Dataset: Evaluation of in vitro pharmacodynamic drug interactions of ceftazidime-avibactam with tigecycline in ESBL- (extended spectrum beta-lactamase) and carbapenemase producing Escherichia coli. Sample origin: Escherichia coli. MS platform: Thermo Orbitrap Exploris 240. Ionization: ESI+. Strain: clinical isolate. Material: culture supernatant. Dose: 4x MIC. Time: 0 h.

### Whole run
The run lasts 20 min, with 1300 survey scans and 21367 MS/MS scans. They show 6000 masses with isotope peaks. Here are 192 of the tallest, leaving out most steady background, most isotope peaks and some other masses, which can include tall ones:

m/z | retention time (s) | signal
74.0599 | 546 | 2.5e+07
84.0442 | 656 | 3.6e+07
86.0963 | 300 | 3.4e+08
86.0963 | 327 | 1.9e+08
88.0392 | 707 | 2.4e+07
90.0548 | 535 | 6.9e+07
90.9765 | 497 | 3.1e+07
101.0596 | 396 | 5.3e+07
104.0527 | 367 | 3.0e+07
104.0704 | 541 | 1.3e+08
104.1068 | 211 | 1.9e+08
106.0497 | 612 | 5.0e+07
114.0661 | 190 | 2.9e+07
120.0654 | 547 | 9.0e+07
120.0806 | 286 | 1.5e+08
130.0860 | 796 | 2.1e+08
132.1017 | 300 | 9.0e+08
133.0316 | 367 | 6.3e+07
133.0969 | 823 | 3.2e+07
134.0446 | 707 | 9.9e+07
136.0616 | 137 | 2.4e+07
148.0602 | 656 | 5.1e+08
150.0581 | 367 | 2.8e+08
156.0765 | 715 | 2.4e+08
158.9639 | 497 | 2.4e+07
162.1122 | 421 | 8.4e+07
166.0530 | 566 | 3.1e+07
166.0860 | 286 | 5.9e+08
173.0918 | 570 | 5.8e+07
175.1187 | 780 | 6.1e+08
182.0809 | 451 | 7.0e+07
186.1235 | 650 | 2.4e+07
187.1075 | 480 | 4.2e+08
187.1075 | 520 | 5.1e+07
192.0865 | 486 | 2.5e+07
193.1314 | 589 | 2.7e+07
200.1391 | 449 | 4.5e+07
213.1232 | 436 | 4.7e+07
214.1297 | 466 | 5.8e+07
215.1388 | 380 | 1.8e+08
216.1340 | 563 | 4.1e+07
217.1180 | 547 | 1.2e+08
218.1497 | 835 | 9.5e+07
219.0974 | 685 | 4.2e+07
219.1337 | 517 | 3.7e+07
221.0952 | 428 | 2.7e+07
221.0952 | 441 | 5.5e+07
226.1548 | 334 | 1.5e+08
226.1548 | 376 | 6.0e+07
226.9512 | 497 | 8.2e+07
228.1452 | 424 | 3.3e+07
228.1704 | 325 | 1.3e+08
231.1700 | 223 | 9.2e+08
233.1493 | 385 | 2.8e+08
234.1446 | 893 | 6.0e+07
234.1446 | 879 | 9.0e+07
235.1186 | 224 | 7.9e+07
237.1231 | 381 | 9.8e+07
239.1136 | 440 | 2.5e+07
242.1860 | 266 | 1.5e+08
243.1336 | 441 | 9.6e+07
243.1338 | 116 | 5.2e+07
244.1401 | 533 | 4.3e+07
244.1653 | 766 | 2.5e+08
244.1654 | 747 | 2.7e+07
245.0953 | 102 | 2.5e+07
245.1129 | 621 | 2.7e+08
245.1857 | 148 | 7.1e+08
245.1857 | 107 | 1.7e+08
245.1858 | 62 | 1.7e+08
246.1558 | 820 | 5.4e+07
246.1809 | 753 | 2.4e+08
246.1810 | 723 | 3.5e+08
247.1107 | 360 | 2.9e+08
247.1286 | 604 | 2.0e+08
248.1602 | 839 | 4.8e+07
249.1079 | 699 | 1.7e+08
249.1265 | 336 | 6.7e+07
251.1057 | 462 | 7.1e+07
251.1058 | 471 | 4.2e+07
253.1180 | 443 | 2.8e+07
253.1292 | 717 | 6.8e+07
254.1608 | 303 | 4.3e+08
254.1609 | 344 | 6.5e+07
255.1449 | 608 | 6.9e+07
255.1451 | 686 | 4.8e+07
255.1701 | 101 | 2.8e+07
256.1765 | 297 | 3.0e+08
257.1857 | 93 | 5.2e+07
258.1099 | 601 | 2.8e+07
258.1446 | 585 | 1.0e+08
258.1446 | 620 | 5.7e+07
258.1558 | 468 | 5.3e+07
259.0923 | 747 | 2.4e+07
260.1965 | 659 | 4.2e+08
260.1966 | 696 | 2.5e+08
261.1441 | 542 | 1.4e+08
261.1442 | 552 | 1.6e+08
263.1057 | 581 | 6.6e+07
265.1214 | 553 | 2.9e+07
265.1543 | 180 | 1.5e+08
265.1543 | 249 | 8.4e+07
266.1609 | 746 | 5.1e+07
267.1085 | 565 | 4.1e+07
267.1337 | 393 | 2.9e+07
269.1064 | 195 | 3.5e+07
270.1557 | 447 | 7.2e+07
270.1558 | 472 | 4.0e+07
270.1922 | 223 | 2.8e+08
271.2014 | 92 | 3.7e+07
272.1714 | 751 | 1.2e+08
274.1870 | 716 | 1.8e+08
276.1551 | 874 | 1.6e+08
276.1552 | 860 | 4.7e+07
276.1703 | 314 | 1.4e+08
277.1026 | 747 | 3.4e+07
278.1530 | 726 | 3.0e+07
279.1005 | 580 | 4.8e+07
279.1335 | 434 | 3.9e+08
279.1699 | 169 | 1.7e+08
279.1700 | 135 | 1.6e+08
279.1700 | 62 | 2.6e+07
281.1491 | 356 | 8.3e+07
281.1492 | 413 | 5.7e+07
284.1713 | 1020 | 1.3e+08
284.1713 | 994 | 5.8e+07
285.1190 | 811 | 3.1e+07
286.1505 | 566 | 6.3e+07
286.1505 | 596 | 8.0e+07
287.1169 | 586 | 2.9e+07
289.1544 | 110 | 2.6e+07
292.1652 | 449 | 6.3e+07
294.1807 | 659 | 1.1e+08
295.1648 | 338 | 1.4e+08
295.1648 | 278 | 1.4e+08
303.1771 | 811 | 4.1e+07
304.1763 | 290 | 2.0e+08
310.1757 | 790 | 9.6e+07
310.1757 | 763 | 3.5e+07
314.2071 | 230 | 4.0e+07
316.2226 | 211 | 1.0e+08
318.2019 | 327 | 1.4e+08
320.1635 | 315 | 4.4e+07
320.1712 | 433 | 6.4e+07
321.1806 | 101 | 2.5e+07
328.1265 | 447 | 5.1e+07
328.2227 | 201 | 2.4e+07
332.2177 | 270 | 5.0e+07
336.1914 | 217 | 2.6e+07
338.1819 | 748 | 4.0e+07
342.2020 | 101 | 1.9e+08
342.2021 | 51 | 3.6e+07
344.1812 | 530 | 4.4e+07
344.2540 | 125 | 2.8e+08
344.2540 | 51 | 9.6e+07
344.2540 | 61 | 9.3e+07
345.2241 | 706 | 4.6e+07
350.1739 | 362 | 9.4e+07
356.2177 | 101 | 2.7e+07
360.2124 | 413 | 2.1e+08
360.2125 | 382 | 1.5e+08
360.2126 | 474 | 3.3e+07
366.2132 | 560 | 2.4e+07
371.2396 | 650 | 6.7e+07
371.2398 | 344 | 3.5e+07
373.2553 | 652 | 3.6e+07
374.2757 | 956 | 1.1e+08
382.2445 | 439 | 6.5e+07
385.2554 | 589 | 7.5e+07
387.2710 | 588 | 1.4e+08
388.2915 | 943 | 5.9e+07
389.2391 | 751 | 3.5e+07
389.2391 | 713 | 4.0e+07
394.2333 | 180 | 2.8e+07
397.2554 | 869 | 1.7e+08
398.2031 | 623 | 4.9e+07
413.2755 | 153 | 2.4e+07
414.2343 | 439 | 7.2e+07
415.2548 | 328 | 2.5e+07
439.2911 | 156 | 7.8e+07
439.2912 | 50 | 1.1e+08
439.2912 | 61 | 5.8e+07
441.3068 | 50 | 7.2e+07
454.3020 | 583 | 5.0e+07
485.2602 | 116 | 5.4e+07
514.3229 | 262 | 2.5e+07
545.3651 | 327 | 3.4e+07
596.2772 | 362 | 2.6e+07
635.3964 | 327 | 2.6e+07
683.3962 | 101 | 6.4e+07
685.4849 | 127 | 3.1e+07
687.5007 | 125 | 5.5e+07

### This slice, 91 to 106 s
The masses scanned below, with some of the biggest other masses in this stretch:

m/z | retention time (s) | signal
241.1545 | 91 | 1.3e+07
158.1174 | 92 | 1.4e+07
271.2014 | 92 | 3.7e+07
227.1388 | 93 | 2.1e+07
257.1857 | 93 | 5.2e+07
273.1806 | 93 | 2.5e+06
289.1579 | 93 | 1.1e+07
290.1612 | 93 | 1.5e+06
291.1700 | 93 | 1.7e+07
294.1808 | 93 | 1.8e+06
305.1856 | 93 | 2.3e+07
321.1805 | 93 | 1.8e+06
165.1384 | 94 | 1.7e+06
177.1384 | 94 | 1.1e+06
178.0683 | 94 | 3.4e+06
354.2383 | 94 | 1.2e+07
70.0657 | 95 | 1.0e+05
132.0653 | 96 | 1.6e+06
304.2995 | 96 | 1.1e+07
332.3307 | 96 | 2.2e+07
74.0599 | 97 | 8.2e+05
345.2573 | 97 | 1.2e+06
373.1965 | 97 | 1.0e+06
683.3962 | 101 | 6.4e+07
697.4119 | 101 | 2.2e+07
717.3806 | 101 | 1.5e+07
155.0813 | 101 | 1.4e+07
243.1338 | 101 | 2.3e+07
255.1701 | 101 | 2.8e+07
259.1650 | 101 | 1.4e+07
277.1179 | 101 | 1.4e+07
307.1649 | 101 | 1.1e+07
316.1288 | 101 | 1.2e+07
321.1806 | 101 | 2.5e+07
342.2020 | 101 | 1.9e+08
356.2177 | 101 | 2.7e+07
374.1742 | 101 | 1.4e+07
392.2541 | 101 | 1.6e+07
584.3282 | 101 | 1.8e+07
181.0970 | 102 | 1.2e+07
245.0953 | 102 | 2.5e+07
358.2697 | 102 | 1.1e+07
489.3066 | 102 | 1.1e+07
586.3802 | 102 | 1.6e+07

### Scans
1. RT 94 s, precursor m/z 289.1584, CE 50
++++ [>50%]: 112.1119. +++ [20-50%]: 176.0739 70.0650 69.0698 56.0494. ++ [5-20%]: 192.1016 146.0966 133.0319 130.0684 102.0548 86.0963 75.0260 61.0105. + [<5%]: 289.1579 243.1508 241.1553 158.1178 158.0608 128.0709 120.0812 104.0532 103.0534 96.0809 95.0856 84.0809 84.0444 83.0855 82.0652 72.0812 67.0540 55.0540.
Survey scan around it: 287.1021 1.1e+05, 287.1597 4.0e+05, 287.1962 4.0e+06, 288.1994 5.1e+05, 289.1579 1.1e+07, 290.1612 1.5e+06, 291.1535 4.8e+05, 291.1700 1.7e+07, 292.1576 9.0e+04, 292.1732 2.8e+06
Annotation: Ion formula probably C13H25N2O3S+.
Assigned peaks: 289.1579 = C13H25N2O3S+ precursor; 192.1016 = C11H14NO2+; 176.0739 = C7H14NO2S+; 146.0966 = C10H12N+; 133.0319 = C5H9O2S+; 130.0684 = C6H12NS+; 112.1119 = C7H14N+; 102.0548 = C4H8NO2+; 86.0963 = C5H12N+; 75.0260 = C3H7S+; 70.0650 = C4H8N+; 69.0698 = C5H9+; 61.0105 = C2H5S+; 56.0494 = C3H6N+; 55.0540 = C4H7+

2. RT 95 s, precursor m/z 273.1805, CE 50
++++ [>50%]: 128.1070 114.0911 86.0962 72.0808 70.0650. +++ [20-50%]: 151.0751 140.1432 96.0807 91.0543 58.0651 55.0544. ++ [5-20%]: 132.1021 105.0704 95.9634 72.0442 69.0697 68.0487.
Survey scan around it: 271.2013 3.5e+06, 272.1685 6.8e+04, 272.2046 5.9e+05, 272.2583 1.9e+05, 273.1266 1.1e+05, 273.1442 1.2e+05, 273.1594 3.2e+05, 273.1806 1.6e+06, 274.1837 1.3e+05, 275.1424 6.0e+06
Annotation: C13H25N2O4+; most likely C13H24N2O4 as [M+H]+. No structure assigned.
Assigned peaks: 140.1432 = C9H18N+; 132.1021 = C6H14NO2+; 128.1070 = C7H14NO+; 114.0911 = C6H12NO+; 105.0704 = C8H9+; 96.0807 = C6H10N+; 91.0543 = C7H7+; 86.0962 = C5H12N+; 72.0808 = C4H10N+; 72.0442 = C3H6NO+; 70.0650 = C4H8N+; 69.0697 = C5H9+; 68.0487 = C4H6N+; 58.0651 = C3H8N+; 55.0544 = C4H7+

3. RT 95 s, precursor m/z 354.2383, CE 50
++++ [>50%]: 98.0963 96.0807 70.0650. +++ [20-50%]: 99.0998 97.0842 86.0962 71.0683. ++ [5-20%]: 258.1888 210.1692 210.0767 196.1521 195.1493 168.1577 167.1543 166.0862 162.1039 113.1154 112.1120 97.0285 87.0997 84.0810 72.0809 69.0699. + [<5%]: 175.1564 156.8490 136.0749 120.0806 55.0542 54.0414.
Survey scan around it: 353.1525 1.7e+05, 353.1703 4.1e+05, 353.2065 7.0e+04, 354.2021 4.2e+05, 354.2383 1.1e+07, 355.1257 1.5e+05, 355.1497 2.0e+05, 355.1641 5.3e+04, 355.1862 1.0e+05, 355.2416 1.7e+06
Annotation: C18H32N3O4+; most likely C18H31N3O4 as [M+H]+. No structure assigned.
Assigned peaks: 210.0767 = C10H12NO4+; 195.1493 = C11H19N2O+; 167.1543 = C10H19N2+; 166.0862 = C9H12NO2+; 136.0749 = C8H10NO+; 120.0806 = C8H10N+; 112.1120 = C7H14N+; 98.0963 = C6H12N+; 97.0285 = C5H5O2+; 96.0807 = C6H10N+; 86.0962 = C5H12N+; 84.0810 = C5H10N+; 72.0809 = C4H10N+; 70.0650 = C4H8N+; 69.0699 = C5H9+; 55.0542 = C4H7+

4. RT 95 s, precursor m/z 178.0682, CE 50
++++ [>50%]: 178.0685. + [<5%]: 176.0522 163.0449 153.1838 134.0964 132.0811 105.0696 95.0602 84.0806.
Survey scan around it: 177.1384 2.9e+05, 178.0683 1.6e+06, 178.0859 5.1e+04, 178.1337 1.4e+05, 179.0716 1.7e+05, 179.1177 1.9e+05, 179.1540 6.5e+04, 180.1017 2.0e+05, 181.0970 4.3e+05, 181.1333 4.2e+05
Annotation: Ion formula C10H12NS+; adduct and structure open. This scan alone may not settle the call.
Assigned peaks: 178.0685 = C10H12NS+ precursor; 163.0449 = C9H9NS+•; 134.0964 = C9H12N+ (loss of CS); 132.0811 = C9H10N+ (loss of CH2S); 105.0696 = C8H9+ (loss of C2H3NS)

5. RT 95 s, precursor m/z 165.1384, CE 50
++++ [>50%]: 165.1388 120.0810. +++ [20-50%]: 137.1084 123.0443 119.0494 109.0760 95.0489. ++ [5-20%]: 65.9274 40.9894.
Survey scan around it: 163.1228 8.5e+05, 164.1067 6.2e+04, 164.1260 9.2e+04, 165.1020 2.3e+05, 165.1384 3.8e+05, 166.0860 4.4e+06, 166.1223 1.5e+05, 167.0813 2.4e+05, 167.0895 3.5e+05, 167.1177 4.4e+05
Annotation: Ion formula probably C10H17N2+.

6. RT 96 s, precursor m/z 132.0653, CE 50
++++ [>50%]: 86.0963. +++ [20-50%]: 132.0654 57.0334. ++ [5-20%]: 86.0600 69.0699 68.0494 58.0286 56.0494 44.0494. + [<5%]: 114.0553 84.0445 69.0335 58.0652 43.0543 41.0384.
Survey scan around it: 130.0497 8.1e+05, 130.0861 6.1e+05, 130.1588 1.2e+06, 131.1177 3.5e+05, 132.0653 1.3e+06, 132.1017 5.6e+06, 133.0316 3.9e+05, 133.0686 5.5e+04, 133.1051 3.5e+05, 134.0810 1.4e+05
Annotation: Ion formula C5H10NO3+; adduct and structure open. Much of the strong signal is not assigned to this ion. The spectrum may be mixed.

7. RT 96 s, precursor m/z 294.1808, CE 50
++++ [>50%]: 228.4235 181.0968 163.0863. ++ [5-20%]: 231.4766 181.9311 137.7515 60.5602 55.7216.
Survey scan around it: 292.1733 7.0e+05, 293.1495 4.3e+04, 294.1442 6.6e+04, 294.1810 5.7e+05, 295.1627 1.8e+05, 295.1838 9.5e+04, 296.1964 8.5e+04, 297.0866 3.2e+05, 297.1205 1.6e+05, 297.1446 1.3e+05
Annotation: Ion formula probably C15H24N3O3+.
Assigned peaks: 181.0968 = C9H13N2O2+; 163.0863 = C9H11N2O+

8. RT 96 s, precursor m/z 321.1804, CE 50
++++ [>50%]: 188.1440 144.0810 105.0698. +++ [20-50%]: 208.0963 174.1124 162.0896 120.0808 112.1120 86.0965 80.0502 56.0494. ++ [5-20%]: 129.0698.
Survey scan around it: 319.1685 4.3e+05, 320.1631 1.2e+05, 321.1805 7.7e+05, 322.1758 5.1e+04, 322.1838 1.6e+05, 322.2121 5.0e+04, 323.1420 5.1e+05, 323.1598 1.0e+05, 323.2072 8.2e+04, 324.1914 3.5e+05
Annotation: Ion formula probably C17H25N2O4+. Class: Carboxylic acids and derivatives.
Assigned peaks: 208.0963 = C11H14NO3+; 188.1440 = C13H18N+; 174.1124 = C8H16NO3+; 144.0810 = C10H10N+; 129.0698 = C10H9+; 120.0808 = C8H10N+; 112.1120 = C7H14N+; 105.0698 = C8H9+; 86.0965 = C5H12N+; 80.0502 = C5H6N+; 56.0494 = C3H6N+

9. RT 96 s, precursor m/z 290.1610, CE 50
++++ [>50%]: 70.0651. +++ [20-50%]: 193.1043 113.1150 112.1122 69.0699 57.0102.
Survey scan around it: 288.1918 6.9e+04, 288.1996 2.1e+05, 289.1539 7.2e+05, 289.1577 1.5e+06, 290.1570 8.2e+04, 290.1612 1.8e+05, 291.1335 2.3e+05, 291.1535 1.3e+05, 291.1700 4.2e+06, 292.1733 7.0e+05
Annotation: C13H25N2O3S+; most likely C13H24N2O3S as [M+H]+. No structure assigned. What was isolated is the M+1 isotope of that ion.

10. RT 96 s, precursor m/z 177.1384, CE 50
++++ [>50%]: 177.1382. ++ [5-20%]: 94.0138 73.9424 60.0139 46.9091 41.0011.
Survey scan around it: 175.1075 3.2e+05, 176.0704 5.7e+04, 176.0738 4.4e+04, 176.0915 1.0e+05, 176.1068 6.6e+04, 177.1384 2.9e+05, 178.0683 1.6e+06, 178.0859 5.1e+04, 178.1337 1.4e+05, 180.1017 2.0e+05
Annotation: Ion formula C11H17N2+; adduct and structure open. This scan alone may not settle the call.

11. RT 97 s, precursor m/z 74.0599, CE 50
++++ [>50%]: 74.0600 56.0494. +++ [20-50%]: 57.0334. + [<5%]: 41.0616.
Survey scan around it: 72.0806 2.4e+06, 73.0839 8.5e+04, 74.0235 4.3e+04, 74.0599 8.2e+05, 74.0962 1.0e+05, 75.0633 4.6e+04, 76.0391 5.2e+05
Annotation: Ion formula C3H8NO+; adduct and structure open.
Assigned peaks: 74.0600 = C3H8NO+ precursor; 57.0334 = C3H5O+ (loss of NH3); 56.0494 = C3H6N+ (loss of H2O)
Structure candidates for C3H7NO [M+H]+, most likely first: 2-aminoprop-2-en-1-ol, C=C(N)CO (0.28); Propanamide, CCC(N)=O (0.13); Aminoacetone, CC(=O)CN (0.10); N-Methylacetamide, CNC(C)=O (0.08); 3-aminoprop-2-en-1-ol, NC=CCO (0.07); none of these (0.34)

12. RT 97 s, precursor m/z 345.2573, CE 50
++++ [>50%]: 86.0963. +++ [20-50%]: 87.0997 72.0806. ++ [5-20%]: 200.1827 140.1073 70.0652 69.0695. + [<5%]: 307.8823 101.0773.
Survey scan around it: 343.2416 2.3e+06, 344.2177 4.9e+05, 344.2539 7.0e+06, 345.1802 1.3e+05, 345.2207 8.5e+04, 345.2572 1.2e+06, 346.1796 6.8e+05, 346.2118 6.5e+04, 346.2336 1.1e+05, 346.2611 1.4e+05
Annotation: Tentatively Leu-Ile-Val, CCC(C)C(NC(=O)C(N)CC(C)C)C(=O)NC(C(=O)O)C(C)C or a related isomer (C17H33N3O4, [M+H]+). What was isolated is the M+1 isotope of that ion.

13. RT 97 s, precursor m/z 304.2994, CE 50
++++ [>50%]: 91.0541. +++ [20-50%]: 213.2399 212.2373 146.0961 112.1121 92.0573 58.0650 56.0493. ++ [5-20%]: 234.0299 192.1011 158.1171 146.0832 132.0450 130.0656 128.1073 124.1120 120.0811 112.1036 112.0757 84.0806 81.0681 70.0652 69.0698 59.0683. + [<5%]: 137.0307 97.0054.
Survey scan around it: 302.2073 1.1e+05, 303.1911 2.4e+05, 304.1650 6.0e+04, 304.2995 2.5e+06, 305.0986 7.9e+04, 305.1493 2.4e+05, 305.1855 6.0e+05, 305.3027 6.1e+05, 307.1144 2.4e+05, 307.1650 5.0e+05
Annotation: Ion formula C21H38N+; adduct and structure open. This scan alone may not settle the call.
Assigned peaks: 212.2373 = C14H30N+ (loss of C7H8); 124.1120 = C8H14N+; 120.0811 = C8H10N+; 112.1121 = C7H14N+; 91.0541 = C7H7+; 84.0806 = C5H10N+; 70.0652 = C4H8N+; 69.0698 = C5H9+; 58.0650 = C3H8N+; 56.0493 = C3H6N+

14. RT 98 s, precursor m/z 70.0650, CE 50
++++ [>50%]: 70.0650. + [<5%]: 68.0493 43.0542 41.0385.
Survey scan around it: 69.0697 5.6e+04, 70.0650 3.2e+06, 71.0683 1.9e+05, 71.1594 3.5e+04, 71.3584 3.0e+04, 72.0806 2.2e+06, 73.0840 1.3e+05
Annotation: Appears at about the same time as scan 3, whose fragments include this mass, so it may be a piece formed before the scan. Going by this scan only: Ion formula C4H8N+; adduct and structure open.
Assigned peaks: 70.0650 = C4H8N+ precursor; 43.0542 = C3H7+ (loss of HCN); 41.0385 = C3H5+ (loss of CH3N)

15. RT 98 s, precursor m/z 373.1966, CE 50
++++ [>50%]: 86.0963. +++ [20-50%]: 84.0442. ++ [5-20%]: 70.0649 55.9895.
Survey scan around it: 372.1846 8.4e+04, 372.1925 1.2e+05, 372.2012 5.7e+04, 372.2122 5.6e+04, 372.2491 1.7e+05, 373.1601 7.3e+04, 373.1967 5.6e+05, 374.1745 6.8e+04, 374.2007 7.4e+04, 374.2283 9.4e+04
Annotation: C17H29N2O7+; most likely C17H28N2O7 as [M+H]+. No structure assigned. Class: Carboxylic acids and derivatives. This scan alone may not settle the call.
Assigned peaks: 86.0963 = C5H12N+; 84.0442 = C4H6NO+; 70.0649 = C4H8N+

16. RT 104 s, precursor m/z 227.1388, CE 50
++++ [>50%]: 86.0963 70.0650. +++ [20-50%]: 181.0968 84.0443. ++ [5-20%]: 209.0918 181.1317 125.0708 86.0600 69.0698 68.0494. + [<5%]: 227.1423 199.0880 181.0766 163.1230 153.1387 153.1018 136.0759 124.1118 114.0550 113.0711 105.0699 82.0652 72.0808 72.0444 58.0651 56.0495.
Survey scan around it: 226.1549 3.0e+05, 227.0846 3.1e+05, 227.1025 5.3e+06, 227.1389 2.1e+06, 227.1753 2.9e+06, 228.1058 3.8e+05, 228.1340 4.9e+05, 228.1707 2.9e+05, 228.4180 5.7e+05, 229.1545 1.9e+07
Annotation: C11H19N2O3+; most likely C11H18N2O3 as [M+H]+. No structure assigned. The spectrum may be mixed.
Assigned peaks: 181.0968 = C9H13N2O2+ (loss of C2H6O); 153.1387 = C9H17N2+ (loss of C2H2O3); 125.0708 = C6H9N2O+; 86.0963 = C5H12N+; 86.0600 = C4H8NO+; 84.0443 = C4H6NO+; 70.0650 = C4H8N+; 69.0698 = C5H9+; 68.0494 = C4H6N+
Structure candidates for C11H18N2O3 [M+H]+, most likely first: CCC(C)C1NC(=O)C2C(O)CCN2C1=O (0.08); CCC(C)C1NC(=O)C2CCC(O)N2C1=O (0.05); cyclo(2-Hydroxy-Pro-Leu), CC(C)CC1NC(=O)C2(O)CCCN2C1=O (0.04); Staphyloamide A, CCC(C)C1NC(=O)C2(O)CCCN2C1=O (0.04); CC(C)CC1NC(=O)C2C(O)CCN2C1=O (0.03); none of these (0.76)

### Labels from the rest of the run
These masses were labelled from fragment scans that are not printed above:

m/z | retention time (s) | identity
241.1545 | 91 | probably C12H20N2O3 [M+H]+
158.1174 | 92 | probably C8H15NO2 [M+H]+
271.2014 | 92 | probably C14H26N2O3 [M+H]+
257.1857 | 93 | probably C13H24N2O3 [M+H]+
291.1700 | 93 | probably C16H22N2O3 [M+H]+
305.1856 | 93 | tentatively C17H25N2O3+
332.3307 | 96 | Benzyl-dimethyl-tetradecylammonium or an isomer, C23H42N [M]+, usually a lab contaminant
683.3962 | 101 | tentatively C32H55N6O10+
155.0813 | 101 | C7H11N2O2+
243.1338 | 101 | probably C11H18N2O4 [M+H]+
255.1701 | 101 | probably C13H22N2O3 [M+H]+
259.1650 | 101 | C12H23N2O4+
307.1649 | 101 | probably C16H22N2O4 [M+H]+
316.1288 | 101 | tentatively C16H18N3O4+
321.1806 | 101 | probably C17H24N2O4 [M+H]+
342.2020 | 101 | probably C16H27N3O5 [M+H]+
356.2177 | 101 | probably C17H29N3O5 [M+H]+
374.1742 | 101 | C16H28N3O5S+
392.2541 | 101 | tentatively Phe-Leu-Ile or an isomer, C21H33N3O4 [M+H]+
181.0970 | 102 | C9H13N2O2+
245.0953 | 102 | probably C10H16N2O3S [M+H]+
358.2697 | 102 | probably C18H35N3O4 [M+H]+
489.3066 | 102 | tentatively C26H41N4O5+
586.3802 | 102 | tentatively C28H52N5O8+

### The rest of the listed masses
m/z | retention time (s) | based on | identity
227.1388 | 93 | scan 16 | probably C11H18N2O3 [M+H]+ (the spectrum may be mixed)
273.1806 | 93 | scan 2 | probably C13H24N2O4 [M+H]+
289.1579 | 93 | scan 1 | tentatively C13H25N2O3S+
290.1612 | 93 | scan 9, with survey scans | probably an isotope peak of 289.1579
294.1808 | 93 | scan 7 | tentatively C15H24N3O3+
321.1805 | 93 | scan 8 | tentatively C17H25N2O4+
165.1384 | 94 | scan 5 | tentatively C10H17N2+
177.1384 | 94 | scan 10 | probably C11H17N2+
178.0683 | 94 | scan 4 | probably C10H12NS+
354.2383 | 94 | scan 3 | probably C18H31N3O4 [M+H]+
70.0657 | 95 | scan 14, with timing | C4H8N+, probably an in-source fragment of the molecule that gives 304.2995 (C21H38N+)
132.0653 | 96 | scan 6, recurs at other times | probably C5H10NO3+ (the spectrum may be mixed) (perhaps background, or a peak's tail)
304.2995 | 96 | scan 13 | probably C21H38N+
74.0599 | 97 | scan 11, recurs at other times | C3H8NO+ (perhaps background, or a peak's tail)
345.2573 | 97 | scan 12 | perhaps an isotope peak of C17H34N3O4+
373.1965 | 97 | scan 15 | probably C17H28N2O7 [M+H]+
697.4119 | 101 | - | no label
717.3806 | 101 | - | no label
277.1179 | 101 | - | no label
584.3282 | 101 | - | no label